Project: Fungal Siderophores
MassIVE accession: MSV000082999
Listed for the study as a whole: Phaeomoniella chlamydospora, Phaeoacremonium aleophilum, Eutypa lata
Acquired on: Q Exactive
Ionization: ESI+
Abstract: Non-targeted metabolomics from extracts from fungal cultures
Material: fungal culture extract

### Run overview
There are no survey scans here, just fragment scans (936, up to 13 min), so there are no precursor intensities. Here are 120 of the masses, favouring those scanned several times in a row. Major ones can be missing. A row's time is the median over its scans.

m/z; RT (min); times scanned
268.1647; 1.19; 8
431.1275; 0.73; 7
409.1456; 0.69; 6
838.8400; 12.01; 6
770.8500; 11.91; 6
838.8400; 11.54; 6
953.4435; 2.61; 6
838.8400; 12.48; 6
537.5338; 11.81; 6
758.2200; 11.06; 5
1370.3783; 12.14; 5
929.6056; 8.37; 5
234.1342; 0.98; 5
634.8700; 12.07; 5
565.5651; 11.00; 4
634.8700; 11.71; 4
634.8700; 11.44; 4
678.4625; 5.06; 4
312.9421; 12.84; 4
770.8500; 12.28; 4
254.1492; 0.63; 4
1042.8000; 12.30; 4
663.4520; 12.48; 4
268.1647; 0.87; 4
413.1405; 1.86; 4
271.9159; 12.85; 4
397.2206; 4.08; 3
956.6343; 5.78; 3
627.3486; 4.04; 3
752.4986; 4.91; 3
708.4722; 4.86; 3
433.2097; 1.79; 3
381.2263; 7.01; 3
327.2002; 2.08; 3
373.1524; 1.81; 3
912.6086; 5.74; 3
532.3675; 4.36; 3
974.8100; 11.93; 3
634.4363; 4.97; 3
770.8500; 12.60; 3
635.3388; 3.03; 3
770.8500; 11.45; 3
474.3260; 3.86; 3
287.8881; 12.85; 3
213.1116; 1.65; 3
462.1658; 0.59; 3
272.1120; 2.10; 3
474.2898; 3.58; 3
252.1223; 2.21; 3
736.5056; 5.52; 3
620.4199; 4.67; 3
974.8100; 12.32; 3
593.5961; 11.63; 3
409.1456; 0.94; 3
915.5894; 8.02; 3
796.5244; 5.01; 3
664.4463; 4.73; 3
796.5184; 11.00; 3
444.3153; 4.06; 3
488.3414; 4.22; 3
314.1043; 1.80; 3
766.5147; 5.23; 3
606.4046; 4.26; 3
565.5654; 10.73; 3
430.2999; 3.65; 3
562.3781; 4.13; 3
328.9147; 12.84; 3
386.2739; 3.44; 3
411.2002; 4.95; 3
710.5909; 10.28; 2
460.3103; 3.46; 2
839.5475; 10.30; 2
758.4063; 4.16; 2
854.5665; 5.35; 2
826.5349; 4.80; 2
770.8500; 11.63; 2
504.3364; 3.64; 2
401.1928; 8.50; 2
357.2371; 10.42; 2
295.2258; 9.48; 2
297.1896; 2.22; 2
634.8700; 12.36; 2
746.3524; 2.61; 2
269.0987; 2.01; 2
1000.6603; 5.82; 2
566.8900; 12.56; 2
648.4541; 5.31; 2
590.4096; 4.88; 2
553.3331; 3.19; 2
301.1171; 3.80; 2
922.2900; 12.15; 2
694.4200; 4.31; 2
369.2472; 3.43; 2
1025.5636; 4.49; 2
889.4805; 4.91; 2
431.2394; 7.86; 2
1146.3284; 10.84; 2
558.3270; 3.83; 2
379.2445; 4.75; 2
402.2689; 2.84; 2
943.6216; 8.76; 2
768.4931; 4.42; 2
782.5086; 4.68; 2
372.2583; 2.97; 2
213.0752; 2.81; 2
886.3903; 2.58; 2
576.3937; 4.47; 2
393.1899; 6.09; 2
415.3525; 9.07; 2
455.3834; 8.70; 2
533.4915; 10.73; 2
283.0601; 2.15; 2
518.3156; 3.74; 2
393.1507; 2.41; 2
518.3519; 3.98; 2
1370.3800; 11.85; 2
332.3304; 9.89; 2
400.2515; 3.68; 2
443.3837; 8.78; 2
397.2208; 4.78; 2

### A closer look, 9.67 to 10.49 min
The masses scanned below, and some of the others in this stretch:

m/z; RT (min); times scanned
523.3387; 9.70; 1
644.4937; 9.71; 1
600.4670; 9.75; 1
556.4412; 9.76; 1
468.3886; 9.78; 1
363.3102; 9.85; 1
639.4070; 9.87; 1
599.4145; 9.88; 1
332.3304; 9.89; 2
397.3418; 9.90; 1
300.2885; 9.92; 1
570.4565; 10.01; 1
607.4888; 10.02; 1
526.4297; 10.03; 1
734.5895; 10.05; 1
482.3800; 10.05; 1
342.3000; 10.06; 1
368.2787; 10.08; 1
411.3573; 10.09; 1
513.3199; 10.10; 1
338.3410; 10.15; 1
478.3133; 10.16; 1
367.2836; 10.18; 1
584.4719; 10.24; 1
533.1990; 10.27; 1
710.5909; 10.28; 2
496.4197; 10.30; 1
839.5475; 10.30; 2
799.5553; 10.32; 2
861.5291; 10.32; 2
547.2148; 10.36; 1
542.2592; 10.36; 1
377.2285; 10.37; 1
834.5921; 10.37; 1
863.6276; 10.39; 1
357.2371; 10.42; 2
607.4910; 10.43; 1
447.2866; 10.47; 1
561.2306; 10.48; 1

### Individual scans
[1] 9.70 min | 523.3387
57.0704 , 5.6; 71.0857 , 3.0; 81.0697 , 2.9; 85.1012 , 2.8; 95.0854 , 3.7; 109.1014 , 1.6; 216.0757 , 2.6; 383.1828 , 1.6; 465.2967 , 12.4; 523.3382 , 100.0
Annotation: Fragments with one fitting formula: 95.0854 C7H11+, 85.1012 C6H13+, 81.0697 C6H9+, 71.0857 C5H11+.

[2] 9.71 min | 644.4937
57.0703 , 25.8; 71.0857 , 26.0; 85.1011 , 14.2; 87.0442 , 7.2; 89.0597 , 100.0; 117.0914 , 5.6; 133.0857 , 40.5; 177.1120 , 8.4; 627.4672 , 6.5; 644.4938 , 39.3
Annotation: [M+NH4]+ of C32H66O11; a weak lead is CCCCCCCCCCCCOCCOCCOCCOCCOCCOCCOCCOCCOCCOCCO or something close to it. (p = 0.53). Class: Organooxygen compounds.
Peak assignments: 644.4938 C32H70NO11+ (precursor) | 627.4672 C32H67O11+ | 177.1120 C8H17O4+ | 133.0857 C6H13O3+ | 117.0914 C6H13O2+ | 89.0597 C4H9O2+ | 87.0442 C4H7O2+ | 85.1011 C6H13+ | 71.0857 C5H11+ | 57.0703 C4H9+

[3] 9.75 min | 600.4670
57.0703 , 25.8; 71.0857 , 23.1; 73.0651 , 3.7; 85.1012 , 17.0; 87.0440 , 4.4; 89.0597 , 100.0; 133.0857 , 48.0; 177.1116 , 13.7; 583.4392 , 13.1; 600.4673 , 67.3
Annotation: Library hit: Polidocanol; C30H62O10; [M+NH4]+; CCCCCCCCCCCCOCCOCCOCCOCCOCCOCCOCCOCCOCCO. Chain, branch and double-bond positions are not determined. (Organic oxygen compounds / Organooxygen compounds).
Peak assignments: 600.4673 C30H66NO10+ (precursor) | 583.4392 C30H63O10+ | 177.1116 C8H17O4+ | 133.0857 C6H13O3+ | 89.0597 C4H9O2+ | 85.1012 C6H13+ | 73.0651 C4H9O+ | 71.0857 C5H11+ | 57.0703 C4H9+

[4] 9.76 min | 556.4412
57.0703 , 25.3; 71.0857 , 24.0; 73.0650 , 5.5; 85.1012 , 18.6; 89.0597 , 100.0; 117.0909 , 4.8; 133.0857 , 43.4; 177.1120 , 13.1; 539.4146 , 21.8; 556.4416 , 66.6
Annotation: [M+NH4]+ of C28H58O9; a weak lead is Octaethylene glycol monododecyl ether, CCCCCCCCCCCCOCCOCCOCCOCCOCCOCCOCCOCCO or something close to it. (p = 0.60). Class: Organooxygen compounds.
Peak assignments: 556.4416 C28H62NO9+ (precursor) | 539.4146 C28H59O9+ | 177.1120 C8H17O4+ | 133.0857 C6H13O3+ | 117.0909 C6H13O2+ | 89.0597 C4H9O2+ | 85.1012 C6H13+ | 73.0650 C4H9O+ | 71.0857 C5H11+ | 57.0703 C4H9+

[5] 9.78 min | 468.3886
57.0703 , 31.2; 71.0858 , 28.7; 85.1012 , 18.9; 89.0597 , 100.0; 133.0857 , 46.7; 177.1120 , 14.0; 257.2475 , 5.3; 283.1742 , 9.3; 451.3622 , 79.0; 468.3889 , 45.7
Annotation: [M+NH4]+ of C24H50O7; a weak lead is Hexaethylene glycol monododecyl ether, CCCCCCCCCCCCOCCOCCOCCOCCOCCOCCO or something close to it. (p = 0.57). Class: Organooxygen compounds.
Peak assignments: 468.3889 C24H54NO7+ (precursor) | 451.3622 C24H51O7+ | 283.1742 C12H27O7+ | 257.2475 C16H33O2+ | 85.1012 C6H13+ | 71.0858 C5H11+ | 57.0703 C4H9+

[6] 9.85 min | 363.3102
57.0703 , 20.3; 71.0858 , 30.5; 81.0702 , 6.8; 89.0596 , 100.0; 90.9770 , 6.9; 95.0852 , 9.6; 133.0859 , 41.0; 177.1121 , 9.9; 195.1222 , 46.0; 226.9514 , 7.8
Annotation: [M+H]+ of C20H42O5. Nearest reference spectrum 3,6,9,12-Tetraoxatetracosan-1-ol, CCCCCCCCCCCCOCCOCCOCCOCCO; the fit is partial, so an isomer is as likely. Chain isomers are possible.
Peak assignments: 195.1222 C8H19O5+ | 71.0858 C5H11+ | 57.0703 C4H9+

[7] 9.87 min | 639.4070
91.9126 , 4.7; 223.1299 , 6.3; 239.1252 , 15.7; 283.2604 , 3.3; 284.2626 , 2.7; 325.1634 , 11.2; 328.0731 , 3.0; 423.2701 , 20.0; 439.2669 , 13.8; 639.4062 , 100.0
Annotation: C33H60NaO10+; most likely C33H60O10 as [M+Na]+. No structure assigned. (p = 0.93).
Peak assignments: 639.4062 C33H60NaO10+ (precursor) | 423.2701 C22H40NaO6+ | 325.1634 C17H25O6+ | 239.1252 C11H20NaO4+ | 223.1299 C11H20NaO3+

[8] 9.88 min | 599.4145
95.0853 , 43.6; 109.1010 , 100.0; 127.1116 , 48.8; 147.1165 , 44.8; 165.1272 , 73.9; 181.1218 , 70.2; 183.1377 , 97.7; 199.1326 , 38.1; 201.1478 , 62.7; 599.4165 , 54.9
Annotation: C33H59O9+; most likely C33H58O9 as [M+H]+. No structure assigned. (p = 0.82).
Peak assignments: 599.4165 C33H59O9+ (precursor) | 201.1478 C11H21O3+ | 199.1326 C11H19O3+ | 183.1377 C11H19O2+ | 181.1218 C11H17O2+ | 165.1272 C11H17O+ | 147.1165 C11H15+ | 127.1116 C8H15O+ | 109.1010 C8H13+ | 95.0853 C7H11+

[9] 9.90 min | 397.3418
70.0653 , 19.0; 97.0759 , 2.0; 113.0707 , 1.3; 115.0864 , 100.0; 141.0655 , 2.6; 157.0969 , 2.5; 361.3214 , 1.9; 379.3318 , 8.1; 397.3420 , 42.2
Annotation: C23H45N2O3+; most likely C23H44N2O3 as [M+H]+. No structure assigned. (p = 0.94). Class: Carboxylic acids and derivatives.
Peak assignments: 397.3420 C23H45N2O3+ (precursor) | 379.3318 C23H43N2O2+ | 115.0864 C5H11N2O+ | 70.0653 C4H8N+

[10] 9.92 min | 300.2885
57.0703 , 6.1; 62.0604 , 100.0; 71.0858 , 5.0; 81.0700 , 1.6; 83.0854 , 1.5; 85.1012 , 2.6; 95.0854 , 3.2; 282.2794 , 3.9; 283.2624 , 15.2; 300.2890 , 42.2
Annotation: [M+H]+ of Palmitoylethanolamide (C18H37NO2); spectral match. CCCCCCCCCCCCCCCC(=O)NCCO The spectrum does not place double bonds or branches. Belongs to Organic acids and derivatives > Carboximidic acids and derivatives.
Peak assignments: 300.2890 C18H38NO2+ (precursor) | 283.2624 C18H35O2+ | 282.2794 C18H36NO+ | 95.0854 C7H11+ | 85.1012 C6H13+ | 83.0854 C6H11+ | 81.0700 C6H9+ | 71.0858 C5H11+ | 62.0604 C2H8NO+ | 57.0703 C4H9+

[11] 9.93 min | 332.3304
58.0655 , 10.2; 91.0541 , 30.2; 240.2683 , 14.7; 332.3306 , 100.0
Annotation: [M]+ of C23H42N: Benzyl-dimethyl-tetradecylammonium, CCCCCCCCCCCCCC[N+](C)(C)Cc1ccccc1, or an isomer much like it. (p = 0.97). Class: Benzene and substituted derivatives.
Peak assignments: 332.3306 C23H42N+ (precursor) | 240.2683 C16H34N+ | 91.0541 C7H7+ | 58.0655 C3H8N+

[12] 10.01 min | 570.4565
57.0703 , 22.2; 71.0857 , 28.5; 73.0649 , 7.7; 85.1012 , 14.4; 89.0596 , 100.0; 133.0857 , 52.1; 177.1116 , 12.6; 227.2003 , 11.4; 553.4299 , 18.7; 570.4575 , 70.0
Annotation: [M+NH4]+ of C29H60O9; a weak lead is CCCCCCCCCCCCCOCCOCCOCCOCCOCCOCCOCCOCCO or something close to it. (p = 0.52). Class: Organooxygen compounds.
Peak assignments: 570.4575 C29H64NO9+ (precursor) | 553.4299 C29H61O9+ | 227.2003 C14H27O2+ | 177.1116 C8H17O4+ | 133.0857 C6H13O3+ | 89.0596 C4H9O2+ | 85.1012 C6H13+ | 73.0649 C4H9O+ | 71.0857 C5H11+ | 57.0703 C4H9+
Candidates for C29H60O9 [M+NH4]+, with the chance of each: 0.41 CCCCCCCCCCCCCOCCOCCOCCOCCOCCOCCOCCOCCO | 0.10 CC(C)CCCCCCCCCCOCCOCCOCCOCCOCCOCCOCCOCCO | 0.49 other

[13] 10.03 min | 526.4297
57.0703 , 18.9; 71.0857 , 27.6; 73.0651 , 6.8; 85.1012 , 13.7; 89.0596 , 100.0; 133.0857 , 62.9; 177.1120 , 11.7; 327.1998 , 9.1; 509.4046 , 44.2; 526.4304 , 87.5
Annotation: [M+NH4]+ of C27H56O8; a weak lead is CCCCCCCCCCCCCOCCOCCOCCOCCOCCOCCOCCO or something close to it. (p = 0.68). Class: Organooxygen compounds.
Peak assignments: 526.4304 C27H60NO8+ (precursor) | 509.4046 C27H57O8+ | 327.1998 C14H31O8+ | 85.1012 C6H13+ | 73.0651 C4H9O+ | 71.0857 C5H11+ | 57.0703 C4H9+

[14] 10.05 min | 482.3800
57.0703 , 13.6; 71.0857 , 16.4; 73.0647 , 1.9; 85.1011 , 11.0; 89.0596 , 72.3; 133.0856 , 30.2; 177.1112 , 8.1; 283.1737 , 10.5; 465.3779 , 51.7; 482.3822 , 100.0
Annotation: Likely the lipid Cer 26:0;O4 (C26H53NO5, [M+Na]+). This ion alone may not settle the call. (p = 0.79).
Peak assignments: 482.3822 C26H53NNaO5+ (precursor) | 85.1011 C6H13+ | 71.0857 C5H11+ | 57.0703 C4H9+

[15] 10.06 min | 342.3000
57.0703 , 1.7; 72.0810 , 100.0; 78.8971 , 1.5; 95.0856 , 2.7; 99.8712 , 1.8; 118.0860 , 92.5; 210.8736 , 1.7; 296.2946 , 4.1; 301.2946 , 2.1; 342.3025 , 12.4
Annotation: [M+H]+ of C20H39NO3; a weak lead is 2-(pentadecanoylamino)pentanoic acid, CCCCCCCCCCCCCCC(=O)NC(CCC)C(=O)O or something close to it. (p = 0.52). Class: Carboxylic acids and derivatives.
Peak assignments: 342.3025 C20H40NO3+ (precursor) | 296.2946 C19H38NO+ | 118.0860 C5H12NO2+ | 72.0810 C4H10N+
Candidates for C20H39NO3 [M+H]+, with the chance of each: 0.35 2-(pentadecanoylamino)pentanoic acid, CCCCCCCCCCCCCCC(=O)NC(CCC)C(=O)O | 0.65 other

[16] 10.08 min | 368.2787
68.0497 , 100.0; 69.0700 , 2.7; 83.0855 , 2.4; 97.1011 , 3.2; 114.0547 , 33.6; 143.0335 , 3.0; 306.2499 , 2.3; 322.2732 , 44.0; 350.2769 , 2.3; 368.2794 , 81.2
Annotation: Composition C21H38NO4+; not identified further. (p = 0.99). Class: Carboxylic acids and derivatives.
Peak assignments: 368.2794 C21H38NO4+ (precursor) | 322.2732 C20H36NO2+ | 114.0547 C5H8NO2+ | 68.0497 C4H6N+

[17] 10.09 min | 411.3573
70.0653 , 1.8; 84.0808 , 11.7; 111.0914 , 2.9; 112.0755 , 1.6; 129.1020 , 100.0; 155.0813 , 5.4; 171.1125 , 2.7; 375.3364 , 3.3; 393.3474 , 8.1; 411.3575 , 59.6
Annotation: C24H47N2O3+; most likely C24H46N2O3 as [M+H]+. No structure assigned. (p = 0.86). Class: Carboxylic acids and derivatives.
Peak assignments: 411.3575 C24H47N2O3+ (precursor) | 393.3474 C24H45N2O2+ | 155.0813 C7H11N2O2+ | 129.1020 C6H13N2O+ | 84.0808 C5H10N+
Candidates for C24H46N2O3 [M+H]+, with the chance of each: 0.17 CCCCCCCCCCCCCCCC(O)CC(=O)NC1CCCCNC1=O (in silico) | 0.83 other

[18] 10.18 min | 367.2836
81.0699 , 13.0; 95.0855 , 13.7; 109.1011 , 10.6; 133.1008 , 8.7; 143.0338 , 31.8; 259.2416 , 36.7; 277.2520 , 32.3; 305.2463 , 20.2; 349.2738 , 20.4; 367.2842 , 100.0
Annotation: Neutral losses: H2O to 349.2738. Fragments with one fitting formula: 143.0338 C6H7O4+, 133.1008 C10H13+, 109.1011 C8H13+, 95.0855 C7H11+, 81.0699 C6H9+.

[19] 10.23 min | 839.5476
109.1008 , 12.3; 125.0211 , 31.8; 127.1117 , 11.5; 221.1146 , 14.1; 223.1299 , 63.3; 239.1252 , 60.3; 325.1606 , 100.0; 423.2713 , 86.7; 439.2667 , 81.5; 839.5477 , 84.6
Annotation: Tentative composition C44H80NaO13+. This ion alone may not settle the call. (p = 0.68).
Peak assignments: 839.5477 C44H80NaO13+ (precursor) | 439.2667 C22H40NaO7+ | 423.2713 C22H40NaO6+ | 325.1606 C15H26NaO6+ | 239.1252 C11H20NaO4+ | 223.1299 C11H20NaO3+ | 221.1146 C11H18NaO3+ | 127.1117 C8H15O+ | 125.0211 C4H6NaO3+ | 109.1008 C8H13+

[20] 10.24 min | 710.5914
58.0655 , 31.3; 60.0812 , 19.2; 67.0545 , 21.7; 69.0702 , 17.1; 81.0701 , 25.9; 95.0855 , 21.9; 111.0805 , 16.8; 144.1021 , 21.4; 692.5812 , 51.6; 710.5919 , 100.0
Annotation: Tentative composition C42H80NO7+.
Peak assignments: 710.5919 C42H80NO7+ (precursor) | 692.5812 C42H78NO6+ | 144.1021 C7H14NO2+ | 111.0805 C7H11O+ | 95.0855 C7H11+ | 81.0701 C6H9+ | 69.0702 C5H9+ | 67.0545 C5H7+ | 60.0812 C3H10N+ | 58.0655 C3H8N+

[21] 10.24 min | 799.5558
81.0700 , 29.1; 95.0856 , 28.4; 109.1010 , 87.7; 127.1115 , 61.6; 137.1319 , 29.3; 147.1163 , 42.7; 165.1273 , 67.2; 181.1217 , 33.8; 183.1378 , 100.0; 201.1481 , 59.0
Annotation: Fragments with one fitting formula: 165.1273 C11H17O+, 147.1163 C11H15+, 137.1319 C10H17+, 127.1115 C8H15O+, 109.1010 C8H13+, 95.0856 C7H11+, 81.0700 C6H9+.

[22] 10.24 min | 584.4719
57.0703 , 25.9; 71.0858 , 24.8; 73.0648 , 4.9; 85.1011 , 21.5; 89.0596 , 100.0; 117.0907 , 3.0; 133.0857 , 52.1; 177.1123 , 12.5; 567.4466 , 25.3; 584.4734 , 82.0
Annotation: [M+NH4]+ of C30H62O9; a weak lead is CCCCCCCCCCCCCCOCCOCCOCCOCCOCCOCCOCCOCCO or something close to it. (p = 0.59). Class: Organooxygen compounds.
Peak assignments: 584.4734 C30H66NO9+ (precursor) | 567.4466 C30H63O9+ | 177.1123 C8H17O4+ | 133.0857 C6H13O3+ | 89.0596 C4H9O2+ | 85.1011 C6H13+ | 73.0648 C4H9O+ | 71.0858 C5H11+ | 57.0703 C4H9+

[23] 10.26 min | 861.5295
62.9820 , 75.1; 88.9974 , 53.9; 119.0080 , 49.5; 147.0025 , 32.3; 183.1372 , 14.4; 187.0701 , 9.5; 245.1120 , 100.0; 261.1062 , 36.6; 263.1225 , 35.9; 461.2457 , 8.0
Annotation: No confident match or formula.

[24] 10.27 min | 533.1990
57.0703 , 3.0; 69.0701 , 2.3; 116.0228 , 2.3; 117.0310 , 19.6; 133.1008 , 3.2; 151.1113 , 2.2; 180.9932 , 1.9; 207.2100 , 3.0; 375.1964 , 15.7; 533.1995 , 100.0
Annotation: C26H38NaO6S2+; most likely C26H38O6S2 as [M+Na]+. No structure assigned. (p = 0.78).
Peak assignments: 533.1995 C26H38NaO6S2+ (precursor) | 375.1964 C20H32NaO3S+ | 207.2100 C15H27+ | 180.9932 C6H6NaO3S+ | 151.1113 C10H15O+ | 133.1008 C10H13+ | 117.0310 C6H6NaO+ | 116.0228 C6H5NaO+• | 69.0701 C5H9+ | 57.0703 C4H9+
Candidates for C26H38O6S2 [M+Na]+, with the chance of each: 0.14 CCCCCCCCCCCCCC(S(=O)(=O)Oc1ccccc1)S(=O)(=O)Oc1ccccc1 (in silico) | 0.86 other

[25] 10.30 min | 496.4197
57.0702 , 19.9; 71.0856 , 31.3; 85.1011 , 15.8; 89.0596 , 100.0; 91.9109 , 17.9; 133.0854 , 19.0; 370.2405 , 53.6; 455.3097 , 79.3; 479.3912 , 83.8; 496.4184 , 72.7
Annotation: C26H58NO7+; most likely C26H54O7 as [M+NH4]+. No structure assigned.

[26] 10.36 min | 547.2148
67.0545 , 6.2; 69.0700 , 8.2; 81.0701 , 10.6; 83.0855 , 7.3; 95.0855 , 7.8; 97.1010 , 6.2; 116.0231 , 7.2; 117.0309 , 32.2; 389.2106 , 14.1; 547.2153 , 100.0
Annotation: Fragments with one fitting formula: 97.1010 C7H13+, 95.0855 C7H11+, 83.0855 C6H11+, 81.0701 C6H9+, 69.0700 C5H9+, 67.0545 C5H7+.

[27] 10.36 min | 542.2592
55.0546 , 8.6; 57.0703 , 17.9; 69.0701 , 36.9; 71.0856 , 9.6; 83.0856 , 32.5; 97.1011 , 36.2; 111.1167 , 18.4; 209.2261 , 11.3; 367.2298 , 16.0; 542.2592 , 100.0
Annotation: Fragments with one fitting formula: 111.1167 C8H15+, 97.1011 C7H13+, 83.0856 C6H11+, 71.0856 C5H11+, 69.0701 C5H9+, 55.0546 C4H7+. Tentative formulas, best first: C26H40NO11+, score 0.41.

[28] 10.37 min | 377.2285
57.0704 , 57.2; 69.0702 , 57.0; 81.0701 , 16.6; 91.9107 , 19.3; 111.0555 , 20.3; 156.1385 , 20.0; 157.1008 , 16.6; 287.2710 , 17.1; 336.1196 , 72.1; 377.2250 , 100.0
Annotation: Fragments with one fitting formula: 157.1008 C12H13+, 111.0555 C5H7N2O+, 81.0701 C6H9+.

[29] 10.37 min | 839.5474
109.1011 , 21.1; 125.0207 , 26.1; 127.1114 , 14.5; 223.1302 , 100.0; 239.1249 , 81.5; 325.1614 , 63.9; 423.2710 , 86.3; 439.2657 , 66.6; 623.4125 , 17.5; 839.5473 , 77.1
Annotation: C44H80NaO13+; most likely C44H80O13 as [M+Na]+. No structure assigned. This ion alone may not settle the call. (p = 0.90).
Peak assignments: 839.5473 C44H80NaO13+ (precursor) | 439.2657 C22H40NaO7+ | 423.2710 C22H40NaO6+ | 325.1614 C15H26NaO6+ | 239.1249 C11H20NaO4+ | 223.1302 C11H20NaO3+ | 127.1114 C8H15O+ | 125.0207 C4H6NaO3+ | 109.1011 C8H13+

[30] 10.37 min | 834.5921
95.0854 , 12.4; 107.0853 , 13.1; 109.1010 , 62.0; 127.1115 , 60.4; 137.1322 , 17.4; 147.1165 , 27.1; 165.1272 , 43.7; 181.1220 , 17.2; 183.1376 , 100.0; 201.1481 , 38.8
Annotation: Comes out with scan 29, and together they fit one molecule, C44H80O13, as [M+Na]+ there and [M+NH4]+ here. So this ion is probably C44H84NO13+.
Peak assignments: 201.1481 C11H21O3+ | 183.1376 C11H19O2+ | 181.1220 C11H17O2+ | 165.1272 C11H17O+ | 147.1165 C11H15+ | 137.1322 C10H17+ | 127.1115 C8H15O+ | 109.1010 C8H13+ | 107.0853 C8H11+ | 95.0854 C7H11+

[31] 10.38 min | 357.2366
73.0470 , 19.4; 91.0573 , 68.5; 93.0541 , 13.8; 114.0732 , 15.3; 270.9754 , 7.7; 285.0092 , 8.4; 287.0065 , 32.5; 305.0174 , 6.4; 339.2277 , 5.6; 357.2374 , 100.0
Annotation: Fragments with one fitting formula: 93.0541 C3H9O3+.

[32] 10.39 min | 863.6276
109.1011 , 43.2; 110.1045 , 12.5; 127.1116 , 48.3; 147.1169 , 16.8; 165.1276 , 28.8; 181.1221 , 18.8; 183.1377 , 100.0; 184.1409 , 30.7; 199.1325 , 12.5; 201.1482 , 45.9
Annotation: Fragments with one fitting formula: 147.1169 C11H15+, 127.1116 C8H15O+, 109.1011 C8H13+.

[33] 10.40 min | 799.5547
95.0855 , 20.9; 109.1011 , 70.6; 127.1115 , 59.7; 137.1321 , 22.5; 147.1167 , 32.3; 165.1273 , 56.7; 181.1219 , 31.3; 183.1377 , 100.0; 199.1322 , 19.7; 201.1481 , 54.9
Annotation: Fragments with one fitting formula: 165.1273 C11H17O+, 147.1167 C11H15+, 137.1321 C10H17+, 127.1115 C8H15O+, 109.1011 C8H13+, 95.0855 C7H11+.

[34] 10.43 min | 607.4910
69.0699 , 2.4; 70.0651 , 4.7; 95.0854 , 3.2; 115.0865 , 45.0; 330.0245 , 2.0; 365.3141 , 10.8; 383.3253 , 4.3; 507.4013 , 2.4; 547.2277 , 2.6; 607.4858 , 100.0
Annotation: Fragments with one fitting formula: 115.0865 C5H11N2O+, 95.0854 C7H11+, 70.0651 C4H8N+, 69.0699 C5H9+.

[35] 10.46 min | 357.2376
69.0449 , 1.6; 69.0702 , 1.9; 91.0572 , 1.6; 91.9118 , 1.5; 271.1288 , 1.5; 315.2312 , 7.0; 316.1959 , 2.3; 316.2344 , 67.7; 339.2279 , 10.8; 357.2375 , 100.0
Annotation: Best formula C18H32N2O5 as [M+H]+; not identified further.
Peak assignments: 357.2375 C18H33N2O5+ (precursor) | 339.2279 C18H31N2O4+

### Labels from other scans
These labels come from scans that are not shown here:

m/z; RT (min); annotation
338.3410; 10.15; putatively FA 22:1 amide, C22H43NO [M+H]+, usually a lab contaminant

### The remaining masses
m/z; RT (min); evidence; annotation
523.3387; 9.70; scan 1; unlabelled
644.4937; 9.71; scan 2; tentatively CCCCCCCCCCCCOCCOCCOCCOCCOCCOCCOCCOCCOCCOCCO or an isomer, C32H66O11 [M+NH4]+, usually a lab contaminant
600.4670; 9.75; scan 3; putatively Polidocanol or an isomer, C30H62O10 [M+NH4]+, usually a lab contaminant
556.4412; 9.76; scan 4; tentatively Octaethylene glycol monododecyl ether or an isomer, C28H58O9 [M+NH4]+, usually a lab contaminant
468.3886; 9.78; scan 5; tentatively Hexaethylene glycol monododecyl ether or an isomer, C24H50O7 [M+NH4]+, usually a lab contaminant
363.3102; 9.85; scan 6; tentatively 3,6,9,12-Tetraoxatetracosan-1-ol or an isomer, C20H42O5 [M+H]+, usually a lab contaminant
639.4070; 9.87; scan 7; probably C33H60O10 [M+Na]+
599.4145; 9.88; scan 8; probably C33H58O9 [M+H]+
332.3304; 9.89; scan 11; Benzyl-dimethyl-tetradecylammonium or an isomer, C23H42N [M]+, usually a lab contaminant
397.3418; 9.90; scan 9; probably C23H44N2O3 [M+H]+
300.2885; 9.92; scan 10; putatively Palmitoylethanolamide or an isomer, C18H37NO2 [M+H]+
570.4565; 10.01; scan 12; tentatively CCCCCCCCCCCCCOCCOCCOCCOCCOCCOCCOCCOCCO or an isomer, C29H60O9 [M+NH4]+, usually a lab contaminant
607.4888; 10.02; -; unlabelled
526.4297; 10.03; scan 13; tentatively CCCCCCCCCCCCCOCCOCCOCCOCCOCCOCCOCCO or an isomer, C27H56O8 [M+NH4]+, usually a lab contaminant
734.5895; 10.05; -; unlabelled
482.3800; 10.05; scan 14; likely Cer 26:0;O4, C26H53NO5 [M+Na]+
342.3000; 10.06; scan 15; tentatively 2-(pentadecanoylamino)pentanoic acid or an isomer, C20H39NO3 [M+H]+
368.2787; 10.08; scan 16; C21H38NO4+
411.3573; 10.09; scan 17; probably C24H46N2O3 [M+H]+
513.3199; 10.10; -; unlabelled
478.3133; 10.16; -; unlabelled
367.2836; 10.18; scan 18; unlabelled
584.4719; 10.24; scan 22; tentatively CCCCCCCCCCCCCCOCCOCCOCCOCCOCCOCCOCCOCCO or an isomer, C30H62O9 [M+NH4]+, usually a lab contaminant
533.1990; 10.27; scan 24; probably C26H38O6S2 [M+Na]+
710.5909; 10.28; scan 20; tentatively C42H80NO7+
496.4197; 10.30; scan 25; probably C26H54O7 [M+NH4]+
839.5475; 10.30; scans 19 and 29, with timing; probably [M+Na]+ of the molecule that gives 834.5921 (C44H80O13)
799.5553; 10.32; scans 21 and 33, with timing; probably [M+H-H2O]+ of the molecule that gives 834.5921 (C44H80O13)
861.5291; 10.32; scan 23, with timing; probably [M+2Na-H]+ of the molecule that gives 834.5921 (C44H80O13)
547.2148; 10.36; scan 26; unlabelled
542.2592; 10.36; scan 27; unlabelled
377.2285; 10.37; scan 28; unlabelled
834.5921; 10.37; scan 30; probably C44H80O13 [M+NH4]+
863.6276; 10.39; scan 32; unlabelled
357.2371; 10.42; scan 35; probably C18H32N2O5 [M+H]+
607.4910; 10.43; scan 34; unlabelled
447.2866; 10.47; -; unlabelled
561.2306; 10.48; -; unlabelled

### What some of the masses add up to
- At 10.37 min, 4 masses probably come from one molecule, C44H80O13: 834.5921 [M+NH4]+, 839.5475 [M+Na]+, 799.5553 [M+H-H2O]+ and 861.5291 [M+2Na-H]+.